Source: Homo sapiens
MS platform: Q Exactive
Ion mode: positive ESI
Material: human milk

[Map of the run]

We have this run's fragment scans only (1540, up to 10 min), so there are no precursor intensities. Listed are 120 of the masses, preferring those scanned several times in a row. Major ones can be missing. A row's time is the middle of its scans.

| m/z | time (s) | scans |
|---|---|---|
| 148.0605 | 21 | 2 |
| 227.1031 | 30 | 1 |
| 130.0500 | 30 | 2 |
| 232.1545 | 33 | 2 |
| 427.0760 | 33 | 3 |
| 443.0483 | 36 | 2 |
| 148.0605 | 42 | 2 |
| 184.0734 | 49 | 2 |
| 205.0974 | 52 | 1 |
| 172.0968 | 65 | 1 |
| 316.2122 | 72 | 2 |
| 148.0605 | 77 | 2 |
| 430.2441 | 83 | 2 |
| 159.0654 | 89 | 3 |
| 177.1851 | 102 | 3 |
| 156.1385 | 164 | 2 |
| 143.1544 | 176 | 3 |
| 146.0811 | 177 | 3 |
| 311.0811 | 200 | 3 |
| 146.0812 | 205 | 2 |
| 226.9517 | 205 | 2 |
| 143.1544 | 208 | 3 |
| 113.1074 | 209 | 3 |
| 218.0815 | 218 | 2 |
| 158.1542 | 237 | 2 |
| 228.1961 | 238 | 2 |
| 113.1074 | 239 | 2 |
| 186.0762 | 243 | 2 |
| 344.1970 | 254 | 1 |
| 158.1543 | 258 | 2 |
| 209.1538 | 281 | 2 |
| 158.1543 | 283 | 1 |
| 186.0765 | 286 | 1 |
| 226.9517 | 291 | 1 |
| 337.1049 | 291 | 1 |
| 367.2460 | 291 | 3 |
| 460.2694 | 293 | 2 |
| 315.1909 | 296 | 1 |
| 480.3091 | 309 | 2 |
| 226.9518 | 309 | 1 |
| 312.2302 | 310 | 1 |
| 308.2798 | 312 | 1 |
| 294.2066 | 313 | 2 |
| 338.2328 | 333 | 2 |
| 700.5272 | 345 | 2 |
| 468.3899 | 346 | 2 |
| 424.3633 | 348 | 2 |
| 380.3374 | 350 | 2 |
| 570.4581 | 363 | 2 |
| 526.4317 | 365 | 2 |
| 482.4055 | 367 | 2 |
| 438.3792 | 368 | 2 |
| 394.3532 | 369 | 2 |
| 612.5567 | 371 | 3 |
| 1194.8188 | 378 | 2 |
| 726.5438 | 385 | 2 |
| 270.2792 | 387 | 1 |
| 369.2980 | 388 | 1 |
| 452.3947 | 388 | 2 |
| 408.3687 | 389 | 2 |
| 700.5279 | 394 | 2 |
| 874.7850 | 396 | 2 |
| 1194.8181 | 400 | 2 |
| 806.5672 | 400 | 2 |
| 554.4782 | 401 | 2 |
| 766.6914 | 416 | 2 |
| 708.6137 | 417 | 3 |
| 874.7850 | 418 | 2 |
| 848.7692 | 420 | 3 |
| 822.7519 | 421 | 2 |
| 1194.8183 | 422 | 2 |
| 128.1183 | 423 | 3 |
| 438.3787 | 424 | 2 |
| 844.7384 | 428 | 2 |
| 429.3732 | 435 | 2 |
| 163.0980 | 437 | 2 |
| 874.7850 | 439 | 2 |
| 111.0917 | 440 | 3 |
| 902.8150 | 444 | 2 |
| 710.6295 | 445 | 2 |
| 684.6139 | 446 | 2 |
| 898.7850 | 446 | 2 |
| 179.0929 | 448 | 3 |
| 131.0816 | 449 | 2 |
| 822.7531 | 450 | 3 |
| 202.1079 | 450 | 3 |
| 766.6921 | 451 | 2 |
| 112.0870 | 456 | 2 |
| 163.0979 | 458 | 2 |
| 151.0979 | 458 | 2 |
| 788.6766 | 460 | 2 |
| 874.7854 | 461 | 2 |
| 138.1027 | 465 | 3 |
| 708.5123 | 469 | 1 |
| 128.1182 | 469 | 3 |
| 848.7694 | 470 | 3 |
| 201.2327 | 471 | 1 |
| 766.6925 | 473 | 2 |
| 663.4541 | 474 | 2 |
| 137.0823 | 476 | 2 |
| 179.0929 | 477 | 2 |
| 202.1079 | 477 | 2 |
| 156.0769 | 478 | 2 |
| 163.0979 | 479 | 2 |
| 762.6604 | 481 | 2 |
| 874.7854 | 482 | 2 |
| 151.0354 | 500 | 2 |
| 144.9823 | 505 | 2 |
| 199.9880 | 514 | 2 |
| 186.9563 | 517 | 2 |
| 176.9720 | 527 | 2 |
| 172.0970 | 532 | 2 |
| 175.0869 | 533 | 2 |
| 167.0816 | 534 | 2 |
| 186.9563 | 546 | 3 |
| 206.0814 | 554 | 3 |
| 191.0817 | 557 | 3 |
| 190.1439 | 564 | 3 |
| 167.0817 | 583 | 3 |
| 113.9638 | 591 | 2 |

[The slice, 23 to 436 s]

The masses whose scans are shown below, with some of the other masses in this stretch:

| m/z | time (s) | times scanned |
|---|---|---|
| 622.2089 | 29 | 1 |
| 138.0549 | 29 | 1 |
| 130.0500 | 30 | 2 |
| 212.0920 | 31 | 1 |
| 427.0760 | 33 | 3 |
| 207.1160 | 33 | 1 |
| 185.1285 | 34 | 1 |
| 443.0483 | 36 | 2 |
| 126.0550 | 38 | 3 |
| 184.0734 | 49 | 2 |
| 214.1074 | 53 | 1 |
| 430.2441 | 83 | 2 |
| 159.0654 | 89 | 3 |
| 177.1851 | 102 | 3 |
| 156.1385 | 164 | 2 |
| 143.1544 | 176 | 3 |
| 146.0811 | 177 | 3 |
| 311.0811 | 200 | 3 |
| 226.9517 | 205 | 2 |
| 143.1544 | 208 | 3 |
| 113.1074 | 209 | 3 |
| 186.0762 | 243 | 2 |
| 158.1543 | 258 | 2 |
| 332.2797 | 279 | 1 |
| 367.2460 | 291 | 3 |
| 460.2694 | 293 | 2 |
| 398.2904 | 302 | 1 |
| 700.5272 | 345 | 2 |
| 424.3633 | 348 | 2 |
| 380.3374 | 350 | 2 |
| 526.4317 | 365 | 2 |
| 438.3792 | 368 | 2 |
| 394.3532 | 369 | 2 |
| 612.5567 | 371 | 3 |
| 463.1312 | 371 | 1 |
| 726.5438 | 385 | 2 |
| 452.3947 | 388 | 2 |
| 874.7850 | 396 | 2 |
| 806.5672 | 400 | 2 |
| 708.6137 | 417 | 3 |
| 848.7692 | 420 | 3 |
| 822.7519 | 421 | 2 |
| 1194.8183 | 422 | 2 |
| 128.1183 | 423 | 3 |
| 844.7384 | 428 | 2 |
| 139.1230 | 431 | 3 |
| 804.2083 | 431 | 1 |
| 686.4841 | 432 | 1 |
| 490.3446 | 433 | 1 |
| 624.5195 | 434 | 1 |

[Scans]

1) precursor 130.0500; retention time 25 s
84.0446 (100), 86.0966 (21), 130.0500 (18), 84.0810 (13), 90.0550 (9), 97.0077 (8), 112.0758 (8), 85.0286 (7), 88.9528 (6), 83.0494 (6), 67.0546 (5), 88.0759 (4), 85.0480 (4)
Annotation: Likely Pyroglutamic acid, O=C1CCC(C(=O)O)N1 (C5H7NO3, [M+H]+). Confidence 0.74. Likely class: Carboxylic acids and derivatives.
Assigned peaks:
m/z 84.0446 C4H6NO+ (loss of CH2O2)
m/z 85.0286 C4H5O2+ (loss of CH3NO)
m/z 130.0500 precursor
Structure candidates for C5H7NO3 [M+H]+, most likely first:
Pyroglutamic acid, O=C1CCC(C(=O)O)N1 74%
4-hydroxy-2,3-dihydro-1H-pyrrole-2-carboxylic acid, O=C(O)C1CC(O)=CN1 3%
other 23%

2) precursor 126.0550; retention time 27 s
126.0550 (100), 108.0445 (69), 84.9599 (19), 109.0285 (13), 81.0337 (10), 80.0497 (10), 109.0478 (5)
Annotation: Composition C6H8NO2+; not identified further. Confidence 1.00. Likely class: Phenols.
Assigned peaks:
m/z 80.0497 C5H6N+ (loss of CH2O2)
m/z 81.0337 C5H5O+ (loss of CH3NO)
m/z 108.0445 C6H6NO+ (loss of H2O)
m/z 109.0285 C6H5O2+ (loss of NH3)
m/z 126.0550 precursor

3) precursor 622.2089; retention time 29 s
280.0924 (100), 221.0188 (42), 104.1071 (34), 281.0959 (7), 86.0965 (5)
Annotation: By mass alone: 104.1071 C5H14NO+, 86.0965 C5H12N+. Ranked ion formulas (unconfirmed): C20H42NNaO17P+ 0.38.

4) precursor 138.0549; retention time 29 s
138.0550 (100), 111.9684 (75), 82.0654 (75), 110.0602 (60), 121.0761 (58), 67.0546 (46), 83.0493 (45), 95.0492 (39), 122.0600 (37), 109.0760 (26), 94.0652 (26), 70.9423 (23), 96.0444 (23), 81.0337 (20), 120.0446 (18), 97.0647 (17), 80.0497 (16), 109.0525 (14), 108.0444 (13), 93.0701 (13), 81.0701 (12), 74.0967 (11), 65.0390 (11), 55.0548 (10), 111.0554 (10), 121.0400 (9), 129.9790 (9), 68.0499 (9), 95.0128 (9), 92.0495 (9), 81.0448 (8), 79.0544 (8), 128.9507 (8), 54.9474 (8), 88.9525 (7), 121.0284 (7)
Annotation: Composition C7H8NO2+; not identified further. Confidence 0.99.
Assigned peaks:
m/z 55.0548 C4H7+ (loss of C3HNO2)
m/z 65.0390 C5H5+ (loss of C2H3NO2)
m/z 67.0546 C5H7+ (loss of C2HNO2)
m/z 68.0499 C4H6N+ (loss of C3H2O2)
m/z 79.0544 C6H7+ (loss of CHNO2)
m/z 80.0497 C5H6N+ (loss of C2H2O2)
m/z 81.0337 C5H5O+ (loss of C2H3NO)
m/z 82.0654 C5H8N+ (loss of C2O2)
m/z 83.0493 C5H7O+ (loss of C2HNO)
m/z 92.0495 C6H6N+ (loss of CH2O2)
m/z 94.0652 C6H8N+ (loss of CO2)
m/z 95.0128 C5H3O2+ (loss of C2H5N)
m/z 95.0492 C6H7O+ (loss of HNCO)
m/z 96.0444 C5H6NO+ (loss of C2H2O)
m/z 108.0444 C6H6NO+ (loss of CH2O)
m/z 109.0525 C6H7NO+•
m/z 110.0602 C6H8NO+ (loss of CO)
m/z 120.0446 C7H6NO+ (loss of H2O)
m/z 121.0284 C7H5O2+ (loss of NH3)
m/z 138.0550 precursor

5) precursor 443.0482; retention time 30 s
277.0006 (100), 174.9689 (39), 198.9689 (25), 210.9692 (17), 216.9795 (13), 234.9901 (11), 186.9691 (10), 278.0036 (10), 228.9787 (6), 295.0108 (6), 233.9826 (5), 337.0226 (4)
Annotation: Unknown.

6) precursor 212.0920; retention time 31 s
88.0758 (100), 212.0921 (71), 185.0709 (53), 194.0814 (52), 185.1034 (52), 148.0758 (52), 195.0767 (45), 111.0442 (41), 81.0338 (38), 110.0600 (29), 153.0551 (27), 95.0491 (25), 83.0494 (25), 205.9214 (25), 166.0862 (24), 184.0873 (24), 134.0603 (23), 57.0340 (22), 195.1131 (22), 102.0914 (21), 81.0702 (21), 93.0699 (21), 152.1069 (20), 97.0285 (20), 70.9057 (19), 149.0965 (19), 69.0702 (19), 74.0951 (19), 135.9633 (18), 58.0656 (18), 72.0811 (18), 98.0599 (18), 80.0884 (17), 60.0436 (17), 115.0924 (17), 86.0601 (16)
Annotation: Neutral losses: H2O to 194.0814, CH2O2 to 166.0862, CH2O2 + H2O to 148.0758, C5H7NO3 to 83.0494. By mass alone: 153.0551 C8H9O3+, 152.1069 C9H14NO+, 149.0965 C10H13O+, 111.0442 C6H7O2+, 110.0600 C6H8NO+, 102.0914 C5H12NO+, 98.0599 C5H8NO+, 97.0285 C5H5O2+, 95.0491 C6H7O+, 93.0699 C7H9+, 88.0758 C4H10NO+, 86.0601 C4H8NO+, 83.0494 C5H7O+, 81.0702 C6H9+, 81.0338 C5H5O+, 72.0811 C4H10N+, 69.0702 C5H9+, 58.0656 C3H8N+.

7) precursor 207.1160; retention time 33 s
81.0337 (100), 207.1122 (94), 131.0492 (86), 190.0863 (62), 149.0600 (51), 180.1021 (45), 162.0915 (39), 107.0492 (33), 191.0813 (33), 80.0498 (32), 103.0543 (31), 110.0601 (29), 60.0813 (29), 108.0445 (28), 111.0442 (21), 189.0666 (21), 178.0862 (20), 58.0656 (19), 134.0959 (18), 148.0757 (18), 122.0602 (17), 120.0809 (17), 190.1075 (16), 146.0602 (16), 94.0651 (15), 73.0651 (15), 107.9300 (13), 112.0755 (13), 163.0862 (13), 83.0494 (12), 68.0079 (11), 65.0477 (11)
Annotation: Ion C11H15N2O2+, likely [M+H]+ of C11H14N2O2; structure open. Confidence 0.75.
Assigned peaks:
m/z 58.0656 C3H8N+
m/z 60.0813 C3H10N+
m/z 73.0651 C4H9O+
m/z 80.0498 C5H6N+
m/z 81.0337 C5H5O+
m/z 83.0494 C5H7O+
m/z 94.0651 C6H8N+
m/z 103.0543 C8H7+
m/z 107.0492 C7H7O+
m/z 108.0445 C6H6NO+ (loss of C5H9NO)
m/z 110.0601 C6H8NO+ (loss of C5H7NO)
m/z 111.0442 C6H7O2+ (loss of C5H8N2)
m/z 112.0755 C6H10NO+ (loss of C5H5NO)
m/z 120.0809 C8H10N+ (loss of C3H5NO2)
m/z 122.0602 C7H8NO+ (loss of C4H7NO)
m/z 131.0492 C9H7O+ (loss of C2H8N2O)
m/z 134.0959 C9H12N+ (loss of C2H3NO2)
m/z 146.0602 C9H8NO+ (loss of C2H7NO)
m/z 148.0757 C9H10NO+ (loss of C2H5NO)
m/z 149.0600 C9H9O2+ (loss of C2H6N2)
m/z 162.0915 C10H12NO+ (loss of CH3NO)
m/z 163.0862 C9H11N2O+ (loss of C2H4O)
m/z 178.0862 C10H12NO2+ (loss of CH3N)
m/z 180.1021 C10H14NO2+ (loss of HCN)
m/z 190.0863 C11H12NO2+ (loss of NH3)
m/z 191.0813 C10H11N2O2+ (loss of CH4)
m/z 207.1122 precursor

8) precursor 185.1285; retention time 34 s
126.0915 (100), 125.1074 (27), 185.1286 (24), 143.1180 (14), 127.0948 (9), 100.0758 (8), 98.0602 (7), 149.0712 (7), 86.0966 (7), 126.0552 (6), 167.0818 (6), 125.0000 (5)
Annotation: Ion C9H17N2O2+, likely [M+H]+ of C9H16N2O2; structure open. Confidence 0.87.
Assigned peaks:
m/z 86.0966 C5H12N+ (loss of C4H5NO2)
m/z 98.0602 C5H8NO+ (loss of C4H9NO)
m/z 100.0758 C5H10NO+ (loss of C4H7NO)
m/z 125.1074 C7H13N2+ (loss of C2H4O2)
m/z 126.0552 C6H8NO2+ (loss of C3H9N)
m/z 126.0915 C7H12NO+ (loss of C2H5NO)
m/z 143.1180 C7H15N2O+ (loss of C2H2O)
m/z 185.1286 precursor
Structure candidates for C9H16N2O2 [M+H]+, most likely first:
N-[3-(2-oxopyrrolidin-1-yl)propyl]acetamide, CC(=O)NCCCN1CCCC1=O 44%
other 56%

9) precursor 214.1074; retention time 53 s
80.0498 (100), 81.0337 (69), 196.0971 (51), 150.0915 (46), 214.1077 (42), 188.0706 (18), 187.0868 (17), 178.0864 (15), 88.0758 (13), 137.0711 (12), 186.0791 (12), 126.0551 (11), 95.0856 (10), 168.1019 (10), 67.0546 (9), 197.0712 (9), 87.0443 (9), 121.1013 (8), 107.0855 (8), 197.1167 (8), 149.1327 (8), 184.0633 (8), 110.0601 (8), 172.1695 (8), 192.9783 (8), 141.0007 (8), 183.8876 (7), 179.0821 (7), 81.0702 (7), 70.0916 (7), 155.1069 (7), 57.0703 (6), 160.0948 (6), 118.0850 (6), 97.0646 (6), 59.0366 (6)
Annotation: Ion C10H16NO4+, likely [M+H]+ of C10H15NO4; structure open. Confidence 0.85.
Assigned peaks:
m/z 57.0703 C4H9+
m/z 67.0546 C5H7+
m/z 80.0498 C5H6N+
m/z 81.0337 C5H5O+
m/z 81.0702 C6H9+
m/z 87.0443 C4H7O2+
m/z 88.0758 C4H10NO+
m/z 95.0856 C7H11+
m/z 97.0646 C6H9O+
m/z 107.0855 C8H11+
m/z 110.0601 C6H8NO+
m/z 121.1013 C9H13+ (loss of CH3NO4)
m/z 126.0551 C6H8NO2+ (loss of C4H8O2)
m/z 150.0915 C9H12NO+ (loss of CH2O2 + H2O)
m/z 155.1069 C9H15O2+ (loss of CHNO2)
m/z 168.1019 C9H14NO2+ (loss of CH2O2)
m/z 178.0864 C10H12NO2+ (loss of 2 H2O)
m/z 196.0971 C10H14NO3+ (loss of H2O)
m/z 214.1077 precursor

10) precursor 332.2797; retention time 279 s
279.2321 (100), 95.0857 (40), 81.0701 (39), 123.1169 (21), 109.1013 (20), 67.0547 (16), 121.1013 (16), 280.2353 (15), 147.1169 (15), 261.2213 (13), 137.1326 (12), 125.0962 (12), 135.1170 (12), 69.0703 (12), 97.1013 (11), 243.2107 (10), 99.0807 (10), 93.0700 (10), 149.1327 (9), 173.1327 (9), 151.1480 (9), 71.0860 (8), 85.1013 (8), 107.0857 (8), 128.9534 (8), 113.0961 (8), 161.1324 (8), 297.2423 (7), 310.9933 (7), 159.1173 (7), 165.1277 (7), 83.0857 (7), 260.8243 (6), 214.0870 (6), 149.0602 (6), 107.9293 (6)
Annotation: Ion C18H38NO4+, likely [M+NH4]+ of C18H34O4; structure open. Confidence 0.94.
Assigned peaks:
m/z 67.0547 C5H7+
m/z 69.0703 C5H9+
m/z 71.0860 C5H11+
m/z 81.0701 C6H9+
m/z 83.0857 C6H11+
m/z 85.1013 C6H13+
m/z 93.0700 C7H9+
m/z 95.0857 C7H11+
m/z 97.1013 C7H13+
m/z 99.0807 C6H11O+
m/z 107.0857 C8H11+
m/z 109.1013 C8H13+
m/z 113.0961 C7H13O+
m/z 121.1013 C9H13+
m/z 123.1169 C9H15+
m/z 125.0962 C8H13O+
m/z 135.1170 C10H15+
m/z 137.1326 C10H17+
m/z 147.1169 C11H15+
m/z 149.1327 C11H17+
m/z 151.1480 C11H19+
m/z 159.1173 C12H15+
m/z 161.1324 C12H17+
m/z 165.1277 C11H17O+
m/z 173.1327 C13H17+
m/z 243.2107 C18H27+
m/z 261.2213 C18H29O+
m/z 279.2321 C18H31O2+ (loss of 2 H2O + NH3)
m/z 297.2423 C18H33O3+ (loss of H2O + NH3)

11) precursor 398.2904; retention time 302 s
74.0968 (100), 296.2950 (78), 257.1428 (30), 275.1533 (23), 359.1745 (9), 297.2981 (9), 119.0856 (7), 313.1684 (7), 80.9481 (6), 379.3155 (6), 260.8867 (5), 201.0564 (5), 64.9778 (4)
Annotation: Composition C22H40NO5+; not identified further. Confidence 0.91.
Assigned peaks:
m/z 74.0968 C4H12N+
m/z 119.0856 C9H11+
m/z 296.2950 C19H38NO+

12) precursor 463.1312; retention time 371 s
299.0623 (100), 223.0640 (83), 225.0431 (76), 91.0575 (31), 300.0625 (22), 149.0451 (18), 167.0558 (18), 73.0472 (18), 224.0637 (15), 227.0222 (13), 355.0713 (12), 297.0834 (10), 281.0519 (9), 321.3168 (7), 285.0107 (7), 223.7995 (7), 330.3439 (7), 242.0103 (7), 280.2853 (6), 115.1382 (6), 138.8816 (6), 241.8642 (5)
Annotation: Reads as siloxane background ion. Confidence 0.99.

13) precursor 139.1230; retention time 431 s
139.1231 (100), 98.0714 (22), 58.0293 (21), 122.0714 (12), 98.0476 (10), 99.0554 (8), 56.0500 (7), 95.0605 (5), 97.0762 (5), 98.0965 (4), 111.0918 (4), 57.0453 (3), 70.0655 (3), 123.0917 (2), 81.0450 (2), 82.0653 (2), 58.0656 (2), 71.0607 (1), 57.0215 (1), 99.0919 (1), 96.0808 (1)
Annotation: Best ion formula, uncertain: C8H15N2+. A better scan would help confirm this.

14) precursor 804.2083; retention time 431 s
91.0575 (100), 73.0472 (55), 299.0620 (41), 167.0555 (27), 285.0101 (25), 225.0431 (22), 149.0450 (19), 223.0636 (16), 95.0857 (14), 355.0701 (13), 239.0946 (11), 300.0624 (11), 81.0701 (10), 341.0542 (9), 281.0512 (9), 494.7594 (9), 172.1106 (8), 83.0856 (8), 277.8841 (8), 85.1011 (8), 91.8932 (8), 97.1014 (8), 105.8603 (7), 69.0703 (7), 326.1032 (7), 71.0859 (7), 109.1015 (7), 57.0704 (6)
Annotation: Reads as siloxane background ion. Confidence 0.95.

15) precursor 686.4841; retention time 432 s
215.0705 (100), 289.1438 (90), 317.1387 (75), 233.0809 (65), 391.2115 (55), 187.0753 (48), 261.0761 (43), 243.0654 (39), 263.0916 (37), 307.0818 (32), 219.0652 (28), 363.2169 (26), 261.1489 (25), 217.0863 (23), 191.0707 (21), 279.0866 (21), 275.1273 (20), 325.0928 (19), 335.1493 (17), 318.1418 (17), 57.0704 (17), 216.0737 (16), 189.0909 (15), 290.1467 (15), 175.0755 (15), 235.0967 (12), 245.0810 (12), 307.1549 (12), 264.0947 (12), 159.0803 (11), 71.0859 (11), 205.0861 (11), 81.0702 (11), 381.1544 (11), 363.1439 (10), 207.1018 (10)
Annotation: By mass alone: 159.0803 C11H11O+, 81.0702 C6H9+, 71.0859 C5H11+.

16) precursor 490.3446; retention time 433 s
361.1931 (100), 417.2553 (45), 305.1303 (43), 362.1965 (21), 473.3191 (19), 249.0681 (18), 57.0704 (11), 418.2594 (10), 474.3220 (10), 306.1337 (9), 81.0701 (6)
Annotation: Best ion formula, uncertain: C29H49NO3P+. Confidence 0.77. Likely class: Benzene and substituted derivatives. A better scan would help confirm this.
Assigned peaks:
m/z 57.0704 C4H9+
m/z 81.0701 C6H9+
m/z 249.0681 C13H14O3P+
m/z 305.1303 C17H22O3P+
m/z 361.1931 C21H30O3P+
m/z 417.2553 C25H38O3P+ (loss of C4H11N)
m/z 473.3191 C29H46O3P+ (loss of NH3)
Structure candidates for C29H45O3P [M+NH4]+, most likely first:
bis(2,4-ditert-butylphenyl) methyl phosphite, COP(Oc1ccc(C(C)(C)C)cc1C(C)(C)C)Oc1ccc(C(C)(C)C)cc1C(C)(C)C 29%
CC(C)(C)c1ccc(OP(C)(=O)Oc2ccc(C(C)(C)C)cc2C(C)(C)C)c(C(C)(C)C)c1 8%
other 63%

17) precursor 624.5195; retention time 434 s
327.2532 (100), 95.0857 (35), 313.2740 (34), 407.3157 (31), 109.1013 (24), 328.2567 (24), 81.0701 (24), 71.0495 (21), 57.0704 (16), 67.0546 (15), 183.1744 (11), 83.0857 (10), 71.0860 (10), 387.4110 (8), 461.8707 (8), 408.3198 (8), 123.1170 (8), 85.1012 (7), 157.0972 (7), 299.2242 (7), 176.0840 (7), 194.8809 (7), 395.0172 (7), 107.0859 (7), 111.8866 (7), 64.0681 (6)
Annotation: Best ion formula, uncertain: C37H70NO6+.
Assigned peaks:
m/z 57.0704 C4H9+
m/z 67.0546 C5H7+
m/z 71.0495 C4H7O+
m/z 71.0860 C5H11+
m/z 81.0701 C6H9+
m/z 83.0857 C6H11+
m/z 85.1012 C6H13+
m/z 95.0857 C7H11+
m/z 107.0859 C8H11+
m/z 109.1013 C8H13+
m/z 123.1170 C9H15+
m/z 183.1744 C12H23O+
m/z 313.2740 C19H37O3+
m/z 327.2532 C19H35O4+
m/z 407.3157 C25H43O4+

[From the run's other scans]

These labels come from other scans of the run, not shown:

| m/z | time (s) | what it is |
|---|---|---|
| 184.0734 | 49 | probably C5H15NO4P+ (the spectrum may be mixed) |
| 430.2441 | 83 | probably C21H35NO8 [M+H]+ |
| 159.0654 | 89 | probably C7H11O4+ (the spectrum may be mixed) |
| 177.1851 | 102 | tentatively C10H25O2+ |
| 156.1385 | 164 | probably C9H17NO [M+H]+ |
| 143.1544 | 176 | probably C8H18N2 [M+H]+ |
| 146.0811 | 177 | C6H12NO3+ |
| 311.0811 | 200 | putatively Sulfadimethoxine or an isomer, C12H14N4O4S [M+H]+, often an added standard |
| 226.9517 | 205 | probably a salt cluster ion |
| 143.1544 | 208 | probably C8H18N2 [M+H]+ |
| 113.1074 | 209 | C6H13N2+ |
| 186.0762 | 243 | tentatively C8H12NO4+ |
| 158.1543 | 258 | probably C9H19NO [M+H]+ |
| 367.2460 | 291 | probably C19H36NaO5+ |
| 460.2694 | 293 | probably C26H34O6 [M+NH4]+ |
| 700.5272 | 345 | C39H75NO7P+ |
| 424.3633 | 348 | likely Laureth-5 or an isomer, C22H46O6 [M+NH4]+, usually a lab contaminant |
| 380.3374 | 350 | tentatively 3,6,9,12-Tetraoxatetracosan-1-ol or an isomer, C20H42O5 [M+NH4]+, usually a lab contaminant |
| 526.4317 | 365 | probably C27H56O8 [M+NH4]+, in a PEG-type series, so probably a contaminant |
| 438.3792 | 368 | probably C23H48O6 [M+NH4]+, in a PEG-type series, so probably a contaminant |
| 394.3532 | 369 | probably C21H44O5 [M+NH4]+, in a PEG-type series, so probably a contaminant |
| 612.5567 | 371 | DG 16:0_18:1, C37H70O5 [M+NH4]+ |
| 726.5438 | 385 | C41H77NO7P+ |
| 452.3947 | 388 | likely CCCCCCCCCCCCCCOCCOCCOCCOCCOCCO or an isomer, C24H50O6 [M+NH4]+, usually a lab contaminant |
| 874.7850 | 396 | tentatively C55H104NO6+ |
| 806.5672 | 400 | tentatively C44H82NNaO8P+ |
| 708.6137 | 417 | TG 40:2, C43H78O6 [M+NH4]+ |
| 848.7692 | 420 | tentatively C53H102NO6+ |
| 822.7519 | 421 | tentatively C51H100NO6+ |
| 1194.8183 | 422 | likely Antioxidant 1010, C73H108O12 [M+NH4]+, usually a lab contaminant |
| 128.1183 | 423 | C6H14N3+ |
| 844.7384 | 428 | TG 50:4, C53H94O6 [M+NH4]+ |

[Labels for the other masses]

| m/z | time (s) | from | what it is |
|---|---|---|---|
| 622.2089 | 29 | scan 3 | unlabelled |
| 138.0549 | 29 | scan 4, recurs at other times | C7H8NO2+ (perhaps background, or a peak's tail) |
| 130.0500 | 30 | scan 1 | likely Pyroglutamic acid, C5H7NO3 [M+H]+ |
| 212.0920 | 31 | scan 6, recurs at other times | unlabelled (perhaps background, or a peak's tail) |
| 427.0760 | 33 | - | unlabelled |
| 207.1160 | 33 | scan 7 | probably C11H14N2O2 [M+H]+ |
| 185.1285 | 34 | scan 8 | probably C9H16N2O2 [M+H]+ |
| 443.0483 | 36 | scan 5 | unlabelled |
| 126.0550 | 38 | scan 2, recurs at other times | C6H8NO2+ (perhaps background, or a peak's tail) |
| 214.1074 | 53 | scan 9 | probably C10H15NO4 [M+H]+ |
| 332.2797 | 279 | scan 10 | probably C18H34O4 [M+NH4]+ |
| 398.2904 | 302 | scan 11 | C22H40NO5+ |
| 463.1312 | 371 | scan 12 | probably a siloxane background ion |
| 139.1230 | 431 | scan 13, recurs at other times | tentatively C8H15N2+ (perhaps background, or a peak's tail) |
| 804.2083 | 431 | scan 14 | probably a siloxane background ion |
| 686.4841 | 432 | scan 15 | unlabelled |
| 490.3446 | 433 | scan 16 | tentatively C29H49NO3P+ |
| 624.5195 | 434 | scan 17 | tentatively C37H70NO6+ |